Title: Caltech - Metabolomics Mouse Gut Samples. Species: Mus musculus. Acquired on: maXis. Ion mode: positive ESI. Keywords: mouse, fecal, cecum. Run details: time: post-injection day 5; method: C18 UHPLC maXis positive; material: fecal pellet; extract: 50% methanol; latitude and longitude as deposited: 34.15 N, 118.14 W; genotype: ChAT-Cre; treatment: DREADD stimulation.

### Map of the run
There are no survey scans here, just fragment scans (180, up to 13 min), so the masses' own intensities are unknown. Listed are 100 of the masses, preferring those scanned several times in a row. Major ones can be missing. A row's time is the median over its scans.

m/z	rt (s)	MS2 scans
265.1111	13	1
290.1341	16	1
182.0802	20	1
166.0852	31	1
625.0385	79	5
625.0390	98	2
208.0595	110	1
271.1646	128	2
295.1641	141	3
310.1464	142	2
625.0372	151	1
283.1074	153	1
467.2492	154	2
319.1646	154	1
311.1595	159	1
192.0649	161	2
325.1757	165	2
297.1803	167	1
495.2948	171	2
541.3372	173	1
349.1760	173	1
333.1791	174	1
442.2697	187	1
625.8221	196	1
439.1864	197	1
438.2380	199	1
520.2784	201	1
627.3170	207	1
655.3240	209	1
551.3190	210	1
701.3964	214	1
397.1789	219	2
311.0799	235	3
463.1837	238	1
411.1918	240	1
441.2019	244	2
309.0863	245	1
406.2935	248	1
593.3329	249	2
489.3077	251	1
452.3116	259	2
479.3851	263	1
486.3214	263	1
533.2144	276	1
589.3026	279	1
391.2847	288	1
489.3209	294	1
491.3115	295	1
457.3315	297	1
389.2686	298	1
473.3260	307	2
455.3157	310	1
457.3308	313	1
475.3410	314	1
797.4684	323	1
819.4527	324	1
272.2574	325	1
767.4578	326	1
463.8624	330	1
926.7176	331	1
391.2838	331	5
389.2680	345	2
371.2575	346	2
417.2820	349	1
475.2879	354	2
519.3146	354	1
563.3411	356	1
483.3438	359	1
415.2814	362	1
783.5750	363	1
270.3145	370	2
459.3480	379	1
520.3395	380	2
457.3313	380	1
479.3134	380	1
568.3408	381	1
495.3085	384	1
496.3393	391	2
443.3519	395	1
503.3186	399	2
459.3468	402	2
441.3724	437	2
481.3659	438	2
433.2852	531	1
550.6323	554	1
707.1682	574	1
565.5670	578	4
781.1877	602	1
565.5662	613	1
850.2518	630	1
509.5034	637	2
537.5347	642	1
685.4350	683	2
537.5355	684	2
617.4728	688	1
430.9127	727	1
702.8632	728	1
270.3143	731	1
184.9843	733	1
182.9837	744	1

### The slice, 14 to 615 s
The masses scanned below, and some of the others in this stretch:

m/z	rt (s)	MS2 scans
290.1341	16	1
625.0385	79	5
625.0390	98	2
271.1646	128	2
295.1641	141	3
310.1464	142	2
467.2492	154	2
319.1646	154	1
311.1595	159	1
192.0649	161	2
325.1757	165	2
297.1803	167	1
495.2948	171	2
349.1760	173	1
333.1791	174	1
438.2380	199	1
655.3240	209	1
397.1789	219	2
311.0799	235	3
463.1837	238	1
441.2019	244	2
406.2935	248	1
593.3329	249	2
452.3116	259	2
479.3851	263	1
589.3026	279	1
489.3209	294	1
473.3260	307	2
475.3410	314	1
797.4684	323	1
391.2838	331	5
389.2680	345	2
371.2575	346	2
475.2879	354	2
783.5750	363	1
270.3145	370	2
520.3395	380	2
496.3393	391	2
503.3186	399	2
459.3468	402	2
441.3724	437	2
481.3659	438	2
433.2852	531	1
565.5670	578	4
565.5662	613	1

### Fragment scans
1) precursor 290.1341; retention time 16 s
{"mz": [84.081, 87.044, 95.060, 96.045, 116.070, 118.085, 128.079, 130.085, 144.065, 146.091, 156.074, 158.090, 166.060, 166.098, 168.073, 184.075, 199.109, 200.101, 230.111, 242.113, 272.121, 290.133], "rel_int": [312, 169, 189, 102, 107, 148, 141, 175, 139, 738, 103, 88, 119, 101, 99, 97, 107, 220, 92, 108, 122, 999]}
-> Ion formula probably C11H20N3O6+.
Annotated peaks:
290.133 precursor
272.121 C11H18N3O5+ loss of H2O
242.113 C10H16N3O4+ loss of CH4O2
200.101 C8H14N3O3+ loss of C3H6O3
166.098 C10H14O2+•
146.091 C5H12N3O2+
144.065 C6H10NO3+
130.085 C6H12NO2+
118.085 C5H12NO2+
116.070 C5H10NO2+
95.060 C5H7N2+
87.044 C4H7O2+
84.081 C5H10N+

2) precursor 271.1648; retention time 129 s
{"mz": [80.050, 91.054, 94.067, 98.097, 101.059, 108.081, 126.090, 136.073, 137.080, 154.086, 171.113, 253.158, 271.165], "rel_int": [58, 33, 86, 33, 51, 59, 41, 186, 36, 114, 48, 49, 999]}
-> C13H23N2O4+; most likely C13H22N2O4 as [M+H]+. No structure assigned. This scan alone may not settle the call.
Annotated peaks:
271.165 precursor
154.086 C8H12NO2+
137.080 C5H13O4+
126.090 C7H12NO+
101.059 C5H9O2+
98.097 C6H12N+
91.054 C7H7+
80.050 C5H6N+

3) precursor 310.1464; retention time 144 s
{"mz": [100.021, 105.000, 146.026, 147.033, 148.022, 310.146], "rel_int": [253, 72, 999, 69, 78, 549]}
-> Ion formula probably C16H24NO3S+.
Possible structures for C16H23NO3S [M+H]+ (probability):
CCC(C)(C)c1ccc(OCC2NC(C(=O)O)CS2)cc1 (16%)
Cc1ccc(C(C)(C)C)c(OCC2NC(C(=O)O)CS2)c1 (6%)
not listed (78%)
Annotated peaks:
310.146 precursor
146.026 C5H8NO2S+
105.000 C3H5O2S+
100.021 C4H6NS+

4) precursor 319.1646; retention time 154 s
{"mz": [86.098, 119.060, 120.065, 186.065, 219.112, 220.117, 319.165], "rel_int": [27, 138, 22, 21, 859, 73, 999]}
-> Formula candidates: C17H23N2O4+ 0.63. If C17H23N2O4+: fragments: 219.112 C12H15N2O2+, 119.060 C7H7N2+.

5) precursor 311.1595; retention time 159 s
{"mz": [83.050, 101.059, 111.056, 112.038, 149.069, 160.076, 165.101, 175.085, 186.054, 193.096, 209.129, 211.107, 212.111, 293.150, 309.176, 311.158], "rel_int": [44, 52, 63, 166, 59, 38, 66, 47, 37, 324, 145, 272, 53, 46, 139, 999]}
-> Mass differences fit C6H10O4 to 165.101. Low-mass fragments fit 165.101 C9H13N2O+, 101.059 C5H9O2+.

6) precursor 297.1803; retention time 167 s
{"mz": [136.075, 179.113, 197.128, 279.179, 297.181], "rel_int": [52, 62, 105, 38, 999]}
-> C15H25N2O4+; most likely C15H24N2O4 as [M+H]+. No structure assigned.
Annotated peaks:
297.181 precursor
197.128 C10H17N2O2+
136.075 C8H10NO+

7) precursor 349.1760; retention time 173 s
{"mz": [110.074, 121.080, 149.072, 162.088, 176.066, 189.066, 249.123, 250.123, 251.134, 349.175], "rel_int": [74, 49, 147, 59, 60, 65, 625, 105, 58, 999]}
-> Ion formula probably C18H25N2O5+. This scan alone may not settle the call.

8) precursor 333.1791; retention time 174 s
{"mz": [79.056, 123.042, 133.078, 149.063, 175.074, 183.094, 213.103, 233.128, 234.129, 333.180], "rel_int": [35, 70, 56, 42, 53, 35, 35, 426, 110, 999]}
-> Formula candidates: C14H31NaO5P+ 0.08.

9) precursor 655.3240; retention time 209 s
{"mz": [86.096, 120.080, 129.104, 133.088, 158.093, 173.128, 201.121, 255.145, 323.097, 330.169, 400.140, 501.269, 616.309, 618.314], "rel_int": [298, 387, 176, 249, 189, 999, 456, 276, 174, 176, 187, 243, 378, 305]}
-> Low-mass fragments fit 120.080 C8H10N+, 86.096 C5H12N+. Possible markers: 120.080 (phenylalanine immonium), 86.096 (leucine or isoleucine immonium).

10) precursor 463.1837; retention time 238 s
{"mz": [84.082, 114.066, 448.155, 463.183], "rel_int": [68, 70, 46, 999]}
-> Ion formula C24H28N2NaO6+; adduct and structure open. Another ion of the same compound would help confirm this.

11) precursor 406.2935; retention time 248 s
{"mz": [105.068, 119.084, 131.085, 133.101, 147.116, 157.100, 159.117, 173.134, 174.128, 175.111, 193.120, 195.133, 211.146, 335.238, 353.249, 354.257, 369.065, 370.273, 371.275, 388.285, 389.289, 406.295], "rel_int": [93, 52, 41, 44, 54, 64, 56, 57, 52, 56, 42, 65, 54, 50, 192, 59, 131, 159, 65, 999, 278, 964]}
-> Ion formula C24H40NO4+; adduct and structure open. This scan alone may not settle the call.

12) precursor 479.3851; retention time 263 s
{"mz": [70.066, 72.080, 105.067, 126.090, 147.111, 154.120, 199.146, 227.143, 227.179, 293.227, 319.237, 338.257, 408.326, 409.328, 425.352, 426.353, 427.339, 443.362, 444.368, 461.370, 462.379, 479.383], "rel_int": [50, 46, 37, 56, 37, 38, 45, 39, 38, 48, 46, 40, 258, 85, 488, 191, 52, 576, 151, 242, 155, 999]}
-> [M+H]+ of C28H50N2O4; probably Putrescine-CA, CC(CCC(=O)NCCCCN)C1CCC2C3C(O)CC4CC(O)CCC4(C)C3CC(O)C12C or a near isomer. Class: Steroids and steroid derivatives.
Possible structures for C28H50N2O4 [M+H]+ (probability):
Putrescine-CA, CC(CCC(=O)NCCCCN)C1CCC2C3C(O)CC4CC(O)CCC4(C)C3CC(O)C12C (48%)
CC(CCC(=O)NCCCCN)C1CCC2C3C(O)C(O)C4CC(O)CCC4(C)C3CCC12C (in silico) (3%)
not listed (49%)
Annotated peaks:
479.383 precursor
462.379 C28H50N2O3+•
461.370 C28H49N2O3+ loss of H2O
443.362 C28H47N2O2+ loss of 2 H2O
425.352 C28H45N2O+ loss of 3 H2O
319.237 C19H31N2O2+
227.179 C17H23+
199.146 C15H19+
126.090 C7H12NO+
72.080 C4H10N+

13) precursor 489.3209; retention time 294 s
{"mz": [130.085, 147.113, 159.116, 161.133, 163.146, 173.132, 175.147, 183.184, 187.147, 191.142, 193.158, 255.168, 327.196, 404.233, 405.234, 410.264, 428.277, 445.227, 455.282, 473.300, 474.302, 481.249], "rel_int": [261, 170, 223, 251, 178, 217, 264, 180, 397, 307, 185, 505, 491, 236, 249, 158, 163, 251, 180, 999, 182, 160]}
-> Ion formula probably C29H45O6+. Some main peaks are unassigned, so the spectrum may be mixed.

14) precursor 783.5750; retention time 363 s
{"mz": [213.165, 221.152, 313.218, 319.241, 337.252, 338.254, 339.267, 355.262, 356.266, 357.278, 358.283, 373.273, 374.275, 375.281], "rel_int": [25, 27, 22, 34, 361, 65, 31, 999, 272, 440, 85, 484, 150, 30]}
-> Tentatively CC(CCC(=O)O)C1CCC2C3C(O)CC4CC(OC(=O)CCC(C)C5CCC6C7C(O)CC8CC(O)CCC8(C)C7CC(O)C56C)CCC4(C)C3CCC12C or a related isomer (C48H78O8, [M+H]+).
Possible structures for C48H78O8 [M+H]+ (probability):
CC(CCC(=O)O)C1CCC2C3C(O)CC4CC(OC(=O)CCC(C)C5CCC6C7C(O)CC8CC(O)CCC8(C)C7CC(O)C56C)CCC4(C)C3CCC12C (38%)
CC(CCC(=O)OC1CCC2(C)C(C1)CC(O)C1C2CC(O)C2(C)C(C(C)CCC(=O)O)CCC12)C1CCC2C3CCC4CC(O)CCC4(C)C3CC(O)C12C (10%)
CC(CCC(=O)OC1CCC2(C)C(C1)CC(O)C1C2CC(O)C2(C)C(C(C)CCC(=O)O)CCC12)C1CCC2C3C(O)CC4CC(O)CCC4(C)C3CCC12C (7%)
not listed (45%)
Annotated peaks:
373.273 C24H37O3+
357.278 C24H37O2+
355.262 C24H35O2+
337.252 C24H33O+

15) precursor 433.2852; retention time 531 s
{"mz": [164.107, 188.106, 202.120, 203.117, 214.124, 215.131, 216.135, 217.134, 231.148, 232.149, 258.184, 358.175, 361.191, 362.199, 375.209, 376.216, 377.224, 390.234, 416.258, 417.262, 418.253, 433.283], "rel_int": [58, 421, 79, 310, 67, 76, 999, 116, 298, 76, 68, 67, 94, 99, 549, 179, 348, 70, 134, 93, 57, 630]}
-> Ion formula C28H37N2O2+; adduct and structure open. This scan alone may not settle the call.

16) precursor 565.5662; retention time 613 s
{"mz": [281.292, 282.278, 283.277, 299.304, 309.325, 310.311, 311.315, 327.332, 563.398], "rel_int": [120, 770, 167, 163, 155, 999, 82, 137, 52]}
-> Ion formula C36H73N2O2+; adduct and structure open.

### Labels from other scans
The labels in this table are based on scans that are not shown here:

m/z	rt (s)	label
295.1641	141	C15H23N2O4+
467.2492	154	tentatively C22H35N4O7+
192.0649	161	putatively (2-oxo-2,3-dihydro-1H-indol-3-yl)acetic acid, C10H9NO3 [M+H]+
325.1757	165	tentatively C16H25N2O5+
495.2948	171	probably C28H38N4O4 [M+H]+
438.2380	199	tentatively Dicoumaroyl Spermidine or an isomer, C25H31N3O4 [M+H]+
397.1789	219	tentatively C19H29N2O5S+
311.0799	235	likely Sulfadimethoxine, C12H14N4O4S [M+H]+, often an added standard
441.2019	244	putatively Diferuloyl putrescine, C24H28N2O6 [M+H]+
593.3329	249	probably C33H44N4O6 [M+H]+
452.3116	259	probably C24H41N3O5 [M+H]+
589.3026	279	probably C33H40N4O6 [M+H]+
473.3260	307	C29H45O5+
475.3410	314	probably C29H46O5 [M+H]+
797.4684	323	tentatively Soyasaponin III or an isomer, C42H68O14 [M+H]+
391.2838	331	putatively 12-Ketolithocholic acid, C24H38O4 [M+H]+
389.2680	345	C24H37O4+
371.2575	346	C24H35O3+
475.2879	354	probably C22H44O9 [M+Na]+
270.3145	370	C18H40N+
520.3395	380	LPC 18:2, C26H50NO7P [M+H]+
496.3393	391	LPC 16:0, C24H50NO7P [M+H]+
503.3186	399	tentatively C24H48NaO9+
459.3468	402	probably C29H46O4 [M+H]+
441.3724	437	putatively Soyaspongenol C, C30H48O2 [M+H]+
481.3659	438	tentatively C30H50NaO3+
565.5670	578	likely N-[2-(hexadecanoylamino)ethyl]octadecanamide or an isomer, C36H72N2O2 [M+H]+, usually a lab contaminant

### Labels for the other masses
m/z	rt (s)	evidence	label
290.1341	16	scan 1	tentatively C11H20N3O6+
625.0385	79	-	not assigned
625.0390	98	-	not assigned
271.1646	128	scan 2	probably C13H22N2O4 [M+H]+
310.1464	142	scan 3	tentatively C16H24NO3S+
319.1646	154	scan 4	not assigned
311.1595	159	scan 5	not assigned
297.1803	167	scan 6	probably C15H24N2O4 [M+H]+
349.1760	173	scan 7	tentatively C18H25N2O5+
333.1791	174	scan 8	not assigned
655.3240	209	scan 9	not assigned
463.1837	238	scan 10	probably C24H28N2NaO6+
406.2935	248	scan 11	probably C24H40NO4+
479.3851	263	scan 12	likely Putrescine-CA or an isomer, C28H50N2O4 [M+H]+
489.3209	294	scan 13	tentatively C29H45O6+ (the spectrum may be mixed)
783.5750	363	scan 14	tentatively CC(CCC(=O)O)C1CCC2C3C(O)CC4CC(OC(=O)CCC(C)C5CCC6C7C(O)CC8CC(O)CCC8(C)C7CC(O)C56C)CCC4(C)C3CCC12C or an isomer, C48H78O8 [M+H]+
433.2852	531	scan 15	probably C28H37N2O2+
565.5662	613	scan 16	probably C36H73N2O2+